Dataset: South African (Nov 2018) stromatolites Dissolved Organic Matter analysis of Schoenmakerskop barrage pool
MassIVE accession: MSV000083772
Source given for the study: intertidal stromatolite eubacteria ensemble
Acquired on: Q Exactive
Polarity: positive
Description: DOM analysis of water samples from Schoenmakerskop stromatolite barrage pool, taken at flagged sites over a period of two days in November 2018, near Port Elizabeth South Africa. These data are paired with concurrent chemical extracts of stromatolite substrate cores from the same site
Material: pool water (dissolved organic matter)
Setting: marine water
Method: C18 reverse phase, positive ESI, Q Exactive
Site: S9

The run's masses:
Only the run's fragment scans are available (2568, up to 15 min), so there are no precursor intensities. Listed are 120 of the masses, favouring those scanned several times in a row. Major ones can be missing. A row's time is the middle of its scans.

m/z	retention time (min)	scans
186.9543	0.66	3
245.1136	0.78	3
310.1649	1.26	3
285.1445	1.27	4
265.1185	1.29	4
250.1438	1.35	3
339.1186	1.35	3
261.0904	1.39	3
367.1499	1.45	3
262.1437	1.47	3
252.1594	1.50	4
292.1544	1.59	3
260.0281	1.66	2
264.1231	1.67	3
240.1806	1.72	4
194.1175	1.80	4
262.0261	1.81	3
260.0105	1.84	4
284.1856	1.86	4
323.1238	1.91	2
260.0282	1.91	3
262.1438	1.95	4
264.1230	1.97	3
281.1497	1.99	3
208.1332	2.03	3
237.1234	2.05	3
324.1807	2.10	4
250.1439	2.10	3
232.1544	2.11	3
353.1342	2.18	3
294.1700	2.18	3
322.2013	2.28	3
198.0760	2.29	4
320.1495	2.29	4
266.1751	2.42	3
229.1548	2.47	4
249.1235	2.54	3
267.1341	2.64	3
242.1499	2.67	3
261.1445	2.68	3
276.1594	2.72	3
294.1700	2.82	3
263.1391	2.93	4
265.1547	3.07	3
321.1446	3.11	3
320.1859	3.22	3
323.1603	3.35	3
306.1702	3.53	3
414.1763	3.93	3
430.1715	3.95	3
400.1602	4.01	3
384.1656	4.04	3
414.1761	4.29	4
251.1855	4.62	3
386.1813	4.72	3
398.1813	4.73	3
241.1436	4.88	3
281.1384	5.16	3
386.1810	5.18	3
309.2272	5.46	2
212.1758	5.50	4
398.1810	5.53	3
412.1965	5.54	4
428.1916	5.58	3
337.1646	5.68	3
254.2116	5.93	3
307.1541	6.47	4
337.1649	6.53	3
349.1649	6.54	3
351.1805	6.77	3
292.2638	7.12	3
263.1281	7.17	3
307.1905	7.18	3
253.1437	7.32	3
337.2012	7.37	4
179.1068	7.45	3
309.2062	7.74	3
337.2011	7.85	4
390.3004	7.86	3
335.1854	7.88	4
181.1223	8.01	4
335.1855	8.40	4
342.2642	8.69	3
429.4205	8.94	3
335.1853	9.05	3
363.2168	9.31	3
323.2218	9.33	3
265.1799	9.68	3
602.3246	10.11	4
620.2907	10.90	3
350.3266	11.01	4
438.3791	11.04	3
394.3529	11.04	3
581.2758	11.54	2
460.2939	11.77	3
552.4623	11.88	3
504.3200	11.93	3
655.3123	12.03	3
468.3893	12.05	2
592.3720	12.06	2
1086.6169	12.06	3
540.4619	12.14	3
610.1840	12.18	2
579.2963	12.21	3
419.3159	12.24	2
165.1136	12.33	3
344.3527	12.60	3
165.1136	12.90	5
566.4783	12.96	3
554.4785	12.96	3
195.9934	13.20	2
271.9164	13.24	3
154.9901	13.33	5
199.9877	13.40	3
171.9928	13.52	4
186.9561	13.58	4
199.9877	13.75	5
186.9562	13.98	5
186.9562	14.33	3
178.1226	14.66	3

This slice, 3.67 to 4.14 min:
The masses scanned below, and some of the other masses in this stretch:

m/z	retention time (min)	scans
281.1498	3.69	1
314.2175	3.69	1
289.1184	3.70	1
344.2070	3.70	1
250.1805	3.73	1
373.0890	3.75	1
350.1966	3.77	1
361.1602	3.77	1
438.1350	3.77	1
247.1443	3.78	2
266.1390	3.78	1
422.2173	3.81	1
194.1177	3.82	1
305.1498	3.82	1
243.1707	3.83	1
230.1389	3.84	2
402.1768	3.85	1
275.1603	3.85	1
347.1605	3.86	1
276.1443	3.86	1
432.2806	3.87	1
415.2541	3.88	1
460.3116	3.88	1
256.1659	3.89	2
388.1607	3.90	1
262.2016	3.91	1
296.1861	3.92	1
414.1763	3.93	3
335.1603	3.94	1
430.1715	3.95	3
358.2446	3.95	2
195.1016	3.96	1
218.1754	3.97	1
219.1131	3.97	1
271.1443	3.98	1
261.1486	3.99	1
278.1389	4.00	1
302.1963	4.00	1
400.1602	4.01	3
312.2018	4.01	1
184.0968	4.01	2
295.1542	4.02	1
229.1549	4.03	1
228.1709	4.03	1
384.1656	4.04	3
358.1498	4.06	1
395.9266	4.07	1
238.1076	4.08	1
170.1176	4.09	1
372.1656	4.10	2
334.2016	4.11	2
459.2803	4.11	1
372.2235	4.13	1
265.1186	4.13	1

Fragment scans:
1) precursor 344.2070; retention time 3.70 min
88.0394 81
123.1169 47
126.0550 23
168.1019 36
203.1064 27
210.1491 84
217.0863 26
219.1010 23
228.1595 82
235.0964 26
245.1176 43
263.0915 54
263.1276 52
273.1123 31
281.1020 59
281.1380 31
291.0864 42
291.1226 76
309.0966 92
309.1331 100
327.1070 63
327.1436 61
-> Probably not a sample metabolite as such: calcium adduct ion, CaC12H33N4O3Na+. Estimated probability 0.71.

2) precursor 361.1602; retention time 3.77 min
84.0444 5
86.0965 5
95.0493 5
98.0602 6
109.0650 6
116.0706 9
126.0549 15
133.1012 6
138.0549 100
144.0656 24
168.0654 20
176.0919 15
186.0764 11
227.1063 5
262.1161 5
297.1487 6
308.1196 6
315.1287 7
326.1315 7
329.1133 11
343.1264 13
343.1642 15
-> By mass alone: 168.0654 C8H10NO3+, 144.0656 C6H10NO3+, 138.0549 C7H8NO2+, 133.1012 C10H13+, 126.0549 C6H8NO2+, 116.0706 C5H10NO2+, 109.0650 C7H9O+, 98.0602 C5H8NO+, 95.0493 C6H7O+, 86.0965 C5H12N+, 84.0444 C4H6NO+. Candidate ion formulas, none certain: C15H25N2O8+, score 0.15. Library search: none.

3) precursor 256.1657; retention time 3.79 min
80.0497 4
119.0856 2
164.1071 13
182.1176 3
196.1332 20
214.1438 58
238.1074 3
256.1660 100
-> Ion C12H22N3O3+, likely [M+H]+ of C12H21N3O3; structure open. Estimated probability 0.87.
Peak assignments:
- 256.1660 C12H22N3O3+ (precursor)
- 214.1438 C11H20NO3+
- 196.1332 C11H18NO2+
- 182.1176 C10H16NO2+
- 164.1071 C10H14NO+
- 80.0497 C5H6N+

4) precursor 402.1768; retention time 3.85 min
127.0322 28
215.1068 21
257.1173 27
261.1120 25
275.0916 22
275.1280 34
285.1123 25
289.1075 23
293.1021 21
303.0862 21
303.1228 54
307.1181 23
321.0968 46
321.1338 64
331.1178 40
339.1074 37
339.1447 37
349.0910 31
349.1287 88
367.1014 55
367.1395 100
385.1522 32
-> Likely metal adduct ion. Estimated probability 0.85.

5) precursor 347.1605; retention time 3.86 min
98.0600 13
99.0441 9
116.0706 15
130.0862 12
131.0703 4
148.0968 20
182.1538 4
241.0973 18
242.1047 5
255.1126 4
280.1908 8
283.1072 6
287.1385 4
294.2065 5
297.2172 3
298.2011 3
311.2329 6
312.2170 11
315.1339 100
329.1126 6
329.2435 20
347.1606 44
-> Ion C18H23N2O5+, likely [M+H]+ of C18H22N2O5; structure open. Estimated probability 0.76.
Peak assignments:
- 347.1606 C18H23N2O5+ (precursor)
- 315.1339 C17H19N2O4+
- 287.1385 C16H19N2O3+
- 283.1072 C16H15N2O3+
- 241.0973 C14H13N2O2+
- 148.0968 C6H14NO3+
- 131.0703 C6H11O3+
- 130.0862 C6H12NO2+
- 116.0706 C5H10NO2+
- 99.0441 C5H7O2+
- 98.0600 C5H8NO+

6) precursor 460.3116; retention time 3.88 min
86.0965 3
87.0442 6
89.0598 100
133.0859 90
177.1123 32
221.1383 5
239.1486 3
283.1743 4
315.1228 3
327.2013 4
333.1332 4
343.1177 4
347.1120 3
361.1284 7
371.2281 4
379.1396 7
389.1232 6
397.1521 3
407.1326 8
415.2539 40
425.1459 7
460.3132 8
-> Ion C20H46NO10+, likely [M+NH4]+ of C20H42O10; structure open. Estimated probability 0.95. Class: Organooxygen compounds.
Peak assignments:
- 460.3132 C20H46NO10+ (precursor)
- 415.2539 C18H39O10+
- 327.2013 C14H31O8+
- 221.1383 C10H21O5+
- 177.1123 C8H17O4+
- 133.0859 C6H13O3+
- 89.0598 C4H9O2+
- 87.0442 C4H7O2+

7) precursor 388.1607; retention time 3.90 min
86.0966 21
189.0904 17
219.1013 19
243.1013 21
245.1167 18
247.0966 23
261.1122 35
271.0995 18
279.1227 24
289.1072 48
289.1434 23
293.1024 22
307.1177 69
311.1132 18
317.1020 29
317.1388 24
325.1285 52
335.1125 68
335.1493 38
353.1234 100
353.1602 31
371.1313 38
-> The ion is C17H26NO9+. Estimated probability 1.00. Class: Prenol lipids.
Peak assignments:
- 353.1234 C17H21O8+
- 335.1125 C17H19O7+
- 325.1285 C16H21O7+
- 317.1020 C17H17O6+
- 311.1132 C15H19O7+
- 307.1177 C16H19O6+
- 293.1024 C15H17O6+
- 289.1072 C16H17O5+
- 279.1227 C15H19O5+
- 261.1122 C15H17O4+
- 247.0966 C14H15O4+
- 245.1167 C15H17O3+
- 243.1013 C15H15O3+
- 219.1013 C13H15O3+
- 189.0904 C12H13O2+

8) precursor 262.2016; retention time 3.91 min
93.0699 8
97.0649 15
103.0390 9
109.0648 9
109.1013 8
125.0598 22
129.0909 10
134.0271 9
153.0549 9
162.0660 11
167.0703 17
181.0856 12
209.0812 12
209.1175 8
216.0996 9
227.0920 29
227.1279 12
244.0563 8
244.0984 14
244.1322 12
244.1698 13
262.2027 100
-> Ion formula probably C13H28NO4+. This spectrum alone may not be enough to confirm it.

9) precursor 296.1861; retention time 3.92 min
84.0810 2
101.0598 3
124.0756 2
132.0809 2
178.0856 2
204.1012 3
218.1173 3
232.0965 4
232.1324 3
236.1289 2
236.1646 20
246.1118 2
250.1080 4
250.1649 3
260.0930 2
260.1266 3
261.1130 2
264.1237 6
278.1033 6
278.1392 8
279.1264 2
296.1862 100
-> Ion formula probably C16H26NO4+.

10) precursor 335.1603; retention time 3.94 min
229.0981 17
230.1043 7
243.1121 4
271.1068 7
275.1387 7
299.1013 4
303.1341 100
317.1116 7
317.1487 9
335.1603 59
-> The ion is C17H23N2O5+. Estimated probability 0.90.
Peak assignments:
- 335.1603 C17H23N2O5+ (precursor)
- 317.1487 C17H21N2O4+
- 303.1341 C16H19N2O4+
- 275.1387 C15H19N2O3+
- 271.1068 C15H15N2O3+
- 243.1121 C14H15N2O2+

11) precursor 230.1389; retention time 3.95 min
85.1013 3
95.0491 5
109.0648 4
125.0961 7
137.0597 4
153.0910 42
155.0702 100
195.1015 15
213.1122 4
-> The ion is C11H20NO4+. Estimated probability 1.00.
Peak assignments:
- 195.1015 C11H15O3+
- 155.0702 C8H11O3+
- 153.0910 C9H13O2+
- 125.0961 C8H13O+
- 95.0491 C6H7O+

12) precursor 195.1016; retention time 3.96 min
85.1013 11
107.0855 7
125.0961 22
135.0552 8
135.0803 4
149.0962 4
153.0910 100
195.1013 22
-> The ion is C11H15O3+. Estimated probability 1.00.
Peak assignments:
- 195.1013 C11H15O3+ (precursor)
- 153.0910 C9H13O2+
- 125.0961 C8H13O+
- 107.0855 C8H11+

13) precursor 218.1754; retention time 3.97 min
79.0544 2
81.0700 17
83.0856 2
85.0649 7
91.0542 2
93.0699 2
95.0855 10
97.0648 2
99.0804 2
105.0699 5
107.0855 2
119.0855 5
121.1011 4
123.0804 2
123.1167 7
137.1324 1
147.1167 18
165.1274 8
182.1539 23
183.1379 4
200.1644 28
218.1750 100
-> The ion is C11H24NO3+. Estimated probability 1.00.
Peak assignments:
- 218.1750 C11H24NO3+ (precursor)
- 200.1644 C11H22NO2+
- 183.1379 C11H19O2+
- 182.1539 C11H20NO+
- 165.1274 C11H17O+
- 147.1167 C11H15+
- 137.1324 C10H17+
- 123.1167 C9H15+
- 123.0804 C8H11O+
- 121.1011 C9H13+
- 119.0855 C9H11+
- 107.0855 C8H11+
- 105.0699 C8H9+
- 99.0804 C6H11O+
- 97.0648 C6H9O+
- 95.0855 C7H11+
- 93.0699 C7H9+
- 91.0542 C7H7+
- 85.0649 C5H9O+
- 83.0856 C6H11+
- 81.0700 C6H9+
- 79.0544 C6H7+

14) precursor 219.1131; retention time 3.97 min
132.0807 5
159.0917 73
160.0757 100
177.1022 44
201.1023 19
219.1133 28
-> Ion C12H15N2O2+, likely [M+H]+ of C12H14N2O2; structure open. Estimated probability 1.00. Class: Indoles and derivatives.
Structure candidates for C12H14N2O2 [M+H]+, most likely first:
- N-Acetylserotonin, CC(=O)NCCc1c[nH]c2ccc(O)cc12, p=0.11
- 3a-acetoxyl-1,2,3,3a,8,8a-hexahydropyrrolo-[2,3-b]indol, CC(=O)OC12CCNC1Nc1ccccc12, p=0.03
- something else, p=0.86
Peak assignments:
- 219.1133 C12H15N2O2+ (precursor)
- 201.1023 C12H13N2O+
- 177.1022 C10H13N2O+
- 160.0757 C10H10NO+
- 159.0917 C10H11N2+
- 132.0807 C9H10N+

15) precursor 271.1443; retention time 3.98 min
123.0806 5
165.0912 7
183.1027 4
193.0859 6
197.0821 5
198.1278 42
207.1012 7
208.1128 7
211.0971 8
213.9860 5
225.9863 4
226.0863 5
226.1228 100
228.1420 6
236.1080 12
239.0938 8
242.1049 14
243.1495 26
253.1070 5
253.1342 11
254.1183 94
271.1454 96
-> Ion C16H19N2O2+, likely [M+H]+ of C16H18N2O2; structure open. Estimated probability 0.88.
Peak assignments:
- 271.1454 C16H19N2O2+ (precursor)
- 254.1183 C16H16NO2+
- 253.1342 C16H17N2O+
- 243.1495 C15H19N2O+
- 242.1049 C14H14N2O2+•
- 226.1228 C15H16NO+
- 226.0863 C14H12NO2+
- 208.1128 C15H14N+
- 198.1278 C14H16N+
- 165.0912 C10H13O2+
- 123.0806 C8H11O+

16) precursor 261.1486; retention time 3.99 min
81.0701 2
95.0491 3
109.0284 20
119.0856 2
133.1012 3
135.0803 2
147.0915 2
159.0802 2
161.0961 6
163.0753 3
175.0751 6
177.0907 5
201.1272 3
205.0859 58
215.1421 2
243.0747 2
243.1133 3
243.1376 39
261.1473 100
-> The ion is C16H21O3+. Estimated probability 1.00.
Peak assignments:
- 261.1473 C16H21O3+ (precursor)
- 243.1376 C16H19O2+
- 205.0859 C12H13O3+
- 201.1272 C14H17O+
- 177.0907 C11H13O2+
- 175.0751 C11H11O2+
- 163.0753 C10H11O2+
- 161.0961 C11H13O+
- 133.1012 C10H13+
- 109.0284 C6H5O2+
- 95.0491 C6H7O+

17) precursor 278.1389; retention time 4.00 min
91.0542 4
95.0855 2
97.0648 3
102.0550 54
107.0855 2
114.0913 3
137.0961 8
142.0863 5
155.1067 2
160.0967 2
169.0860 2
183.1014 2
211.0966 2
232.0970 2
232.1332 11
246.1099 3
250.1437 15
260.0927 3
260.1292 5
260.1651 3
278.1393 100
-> The ion is C15H20NO4+. Estimated probability 0.99.
Peak assignments:
- 278.1393 C15H20NO4+ (precursor)
- 250.1437 C14H20NO3+
- 232.1332 C14H18NO2+
- 232.0970 C13H14NO3+
- 183.1014 C10H15O3+
- 142.0863 C7H12NO2+
- 137.0961 C9H13O+
- 114.0913 C6H12NO+
- 102.0550 C4H8NO2+
- 97.0648 C6H9O+
- 91.0542 C7H7+

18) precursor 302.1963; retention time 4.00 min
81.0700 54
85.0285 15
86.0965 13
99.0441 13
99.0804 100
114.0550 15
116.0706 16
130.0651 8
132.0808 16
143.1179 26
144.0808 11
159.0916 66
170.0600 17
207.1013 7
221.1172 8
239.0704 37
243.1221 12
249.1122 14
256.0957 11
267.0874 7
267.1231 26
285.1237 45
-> Neutral losses: C3H9N to 243.1221. By mass alone: 159.0916 C10H11N2+, 143.1179 C7H15N2O+, 116.0706 C5H10NO2+, 114.0550 C5H8NO2+, 99.0804 C6H11O+, 99.0441 C5H7O2+, 86.0965 C5H12N+, 85.0285 C4H5O2+, 81.0700 C6H9+. Often a marker: 159.0916 (tryptophan immonium); isomers are possible. No confident formula. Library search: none.

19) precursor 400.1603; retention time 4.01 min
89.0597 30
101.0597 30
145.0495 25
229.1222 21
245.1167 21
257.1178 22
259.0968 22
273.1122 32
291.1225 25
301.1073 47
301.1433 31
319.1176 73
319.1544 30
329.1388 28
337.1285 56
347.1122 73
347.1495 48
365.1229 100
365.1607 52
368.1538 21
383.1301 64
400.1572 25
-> Ion C18H26NO9+, likely [M+NH4]+ of C18H22O9; structure open. Estimated probability 0.96.
Peak assignments:
- 400.1572 C18H26NO9+ (precursor)
- 365.1229 C18H21O8+
- 347.1122 C18H19O7+
- 337.1285 C17H21O7+
- 319.1176 C17H19O6+
- 301.1073 C17H17O5+
- 291.1225 C16H19O5+
- 273.1122 C16H17O4+
- 259.0968 C15H15O4+
- 257.1178 C16H17O3+
- 245.1167 C15H17O3+
- 229.1222 C15H17O2+
- 145.0495 C6H9O4+
- 101.0597 C5H9O2+
- 89.0597 C4H9O2+

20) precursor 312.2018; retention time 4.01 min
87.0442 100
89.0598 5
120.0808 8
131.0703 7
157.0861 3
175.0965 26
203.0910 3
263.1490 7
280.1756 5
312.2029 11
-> Ion C13H30NO7+, likely [M+NH4]+ of C13H26O7; structure open. Estimated probability 0.90.
Peak assignments:
- 312.2029 C13H30NO7+ (precursor)
- 280.1756 C12H26NO6+
- 263.1490 C12H23O6+
- 131.0703 C6H11O3+
- 89.0598 C4H9O2+
- 87.0442 C4H7O2+

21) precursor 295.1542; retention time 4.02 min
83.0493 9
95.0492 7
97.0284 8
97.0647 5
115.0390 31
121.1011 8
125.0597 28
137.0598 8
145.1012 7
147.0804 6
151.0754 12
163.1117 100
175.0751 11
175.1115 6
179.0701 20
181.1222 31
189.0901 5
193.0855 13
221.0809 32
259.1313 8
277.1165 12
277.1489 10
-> Ion C16H23O5+, likely [M+H]+ of C16H22O5; structure open. Estimated probability 0.94.
Peak assignments:
- 221.0809 C12H13O4+
- 193.0855 C11H13O3+
- 189.0901 C12H13O2+
- 181.1222 C11H17O2+
- 179.0701 C10H11O3+
- 175.1115 C12H15O+
- 175.0751 C11H11O2+
- 163.1117 C11H15O+
- 151.0754 C9H11O2+
- 147.0804 C10H11O+
- 145.1012 C11H13+
- 137.0598 C8H9O2+
- 125.0597 C7H9O2+
- 121.1011 C9H13+
- 115.0390 C5H7O3+
- 97.0647 C6H9O+
- 97.0284 C5H5O2+
- 95.0492 C6H7O+
- 83.0493 C5H7O+

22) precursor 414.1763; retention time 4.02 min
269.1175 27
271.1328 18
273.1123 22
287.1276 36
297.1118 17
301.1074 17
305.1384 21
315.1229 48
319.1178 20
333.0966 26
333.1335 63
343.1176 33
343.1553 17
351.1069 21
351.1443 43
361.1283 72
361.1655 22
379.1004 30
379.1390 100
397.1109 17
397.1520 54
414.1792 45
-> The ion is C19H28NO9+. Estimated probability 1.00.
Peak assignments:
- 414.1792 C19H28NO9+ (precursor)
- 379.1390 C19H23O8+
- 361.1283 C19H21O7+
- 351.1443 C18H23O7+
- 351.1069 C17H19O8+
- 343.1176 C19H19O6+
- 333.1335 C18H21O6+
- 333.0966 C17H17O7+
- 319.1178 C17H19O6+
- 315.1229 C18H19O5+
- 305.1384 C17H21O5+
- 301.1074 C17H17O5+
- 297.1118 C18H17O4+
- 287.1276 C17H19O4+
- 273.1123 C16H17O4+
- 271.1328 C17H19O3+
- 269.1175 C17H17O3+

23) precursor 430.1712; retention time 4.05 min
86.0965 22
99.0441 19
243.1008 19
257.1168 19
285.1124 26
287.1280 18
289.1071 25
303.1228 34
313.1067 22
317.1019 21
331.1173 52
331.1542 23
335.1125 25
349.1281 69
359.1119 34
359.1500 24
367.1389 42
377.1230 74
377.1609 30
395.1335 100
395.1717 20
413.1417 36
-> The ion is C19H28NO10+. Estimated probability 1.00.
Peak assignments:
- 395.1335 C19H23O9+
- 377.1230 C19H21O8+
- 367.1389 C18H23O8+
- 359.1119 C19H19O7+
- 349.1281 C18H21O7+
- 335.1125 C17H19O7+
- 331.1173 C18H19O6+
- 317.1019 C17H17O6+
- 313.1067 C18H17O5+
- 303.1228 C17H19O5+
- 289.1071 C16H17O5+
- 287.1280 C17H19O4+
- 285.1124 C17H17O4+
- 257.1168 C16H17O3+
- 99.0441 C5H7O2+

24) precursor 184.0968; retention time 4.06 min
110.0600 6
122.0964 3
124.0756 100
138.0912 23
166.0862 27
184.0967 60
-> The ion is C9H14NO3+. Estimated probability 1.00.
Peak assignments:
- 184.0967 C9H14NO3+ (precursor)
- 166.0862 C9H12NO2+
- 138.0912 C8H12NO+
- 124.0756 C7H10NO+
- 110.0600 C6H8NO+

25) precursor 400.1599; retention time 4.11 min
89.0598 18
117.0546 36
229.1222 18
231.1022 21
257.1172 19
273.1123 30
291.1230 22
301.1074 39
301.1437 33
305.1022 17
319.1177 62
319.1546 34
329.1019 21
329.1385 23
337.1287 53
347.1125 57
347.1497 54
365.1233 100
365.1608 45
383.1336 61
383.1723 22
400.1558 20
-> Ion C18H26NO9+, likely [M+NH4]+ of C18H22O9; structure open. Estimated probability 0.97.
Peak assignments:
- 400.1558 C18H26NO9+ (precursor)
- 383.1336 C18H23O9+
- 365.1233 C18H21O8+
- 347.1125 C18H19O7+
- 337.1287 C17H21O7+
- 329.1019 C18H17O6+
- 319.1177 C17H19O6+
- 305.1022 C16H17O6+
- 301.1074 C17H17O5+
- 291.1230 C16H19O5+
- 273.1123 C16H17O4+
- 257.1172 C16H17O3+
- 231.1022 C14H15O3+
- 229.1222 C15H17O2+
- 117.0546 C5H9O3+
- 89.0598 C4H9O2+

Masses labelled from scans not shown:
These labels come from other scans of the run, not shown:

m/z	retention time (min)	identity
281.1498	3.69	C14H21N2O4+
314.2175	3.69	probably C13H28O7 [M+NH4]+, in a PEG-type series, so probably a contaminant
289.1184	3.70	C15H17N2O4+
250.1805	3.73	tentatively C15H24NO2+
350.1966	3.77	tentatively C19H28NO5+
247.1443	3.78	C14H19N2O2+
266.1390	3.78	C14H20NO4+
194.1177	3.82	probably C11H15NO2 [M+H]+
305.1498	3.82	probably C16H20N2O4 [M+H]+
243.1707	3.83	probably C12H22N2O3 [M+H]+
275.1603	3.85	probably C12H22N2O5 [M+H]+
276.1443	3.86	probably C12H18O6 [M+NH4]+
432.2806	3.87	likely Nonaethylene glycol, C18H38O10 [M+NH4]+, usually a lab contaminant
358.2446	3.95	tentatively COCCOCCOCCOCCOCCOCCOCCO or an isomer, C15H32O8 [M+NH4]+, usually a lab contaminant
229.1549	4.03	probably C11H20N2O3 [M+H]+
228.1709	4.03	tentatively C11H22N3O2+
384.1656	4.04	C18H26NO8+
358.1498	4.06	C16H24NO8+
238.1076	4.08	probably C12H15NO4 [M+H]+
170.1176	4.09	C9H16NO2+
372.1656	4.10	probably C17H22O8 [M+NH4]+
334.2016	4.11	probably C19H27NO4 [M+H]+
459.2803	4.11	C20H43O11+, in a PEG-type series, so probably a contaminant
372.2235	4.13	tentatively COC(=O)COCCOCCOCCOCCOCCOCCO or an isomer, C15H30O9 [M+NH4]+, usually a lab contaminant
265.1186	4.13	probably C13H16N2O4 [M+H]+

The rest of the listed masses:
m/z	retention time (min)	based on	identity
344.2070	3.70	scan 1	probably a calcium adduct ion
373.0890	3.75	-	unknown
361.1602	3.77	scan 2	unknown
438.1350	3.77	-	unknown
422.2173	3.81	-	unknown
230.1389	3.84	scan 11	C11H20NO4+
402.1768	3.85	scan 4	probably a metal adduct ion
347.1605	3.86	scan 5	probably C18H22N2O5 [M+H]+
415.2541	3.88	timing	probably [M+H]+ of the molecule that gives 432.2806 (likely Nonaethylene glycol), usually a lab contaminant
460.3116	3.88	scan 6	probably C20H42O10 [M+NH4]+, in a PEG-type series, so probably a contaminant
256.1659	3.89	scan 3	probably C12H21N3O3 [M+H]+
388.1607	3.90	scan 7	C17H26NO9+
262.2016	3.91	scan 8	tentatively C13H28NO4+
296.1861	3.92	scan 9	tentatively C16H26NO4+
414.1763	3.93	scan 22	C19H28NO9+
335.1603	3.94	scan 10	C17H23N2O5+
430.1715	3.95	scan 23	C19H28NO10+
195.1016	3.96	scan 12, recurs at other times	C11H15O3+ (perhaps background, or a peak's tail)
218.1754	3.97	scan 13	C11H24NO3+
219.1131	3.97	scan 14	probably C12H14N2O2 [M+H]+
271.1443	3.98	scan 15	probably C16H18N2O2 [M+H]+
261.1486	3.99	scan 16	C16H21O3+
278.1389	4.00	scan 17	C15H20NO4+
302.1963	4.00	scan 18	unknown
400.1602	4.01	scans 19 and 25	probably C18H22O9 [M+NH4]+
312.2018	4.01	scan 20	probably C13H26O7 [M+NH4]+
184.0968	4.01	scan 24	C9H14NO3+
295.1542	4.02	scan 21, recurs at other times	probably C16H22O5 [M+H]+ (perhaps background, or a peak's tail)
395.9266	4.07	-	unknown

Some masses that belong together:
- At 3.87 min, 2 masses probably come from one molecule, likely Nonaethylene glycol (C18H38O10), usually a lab contaminant: 432.2806 [M+NH4]+ and 415.2541 [M+H]+.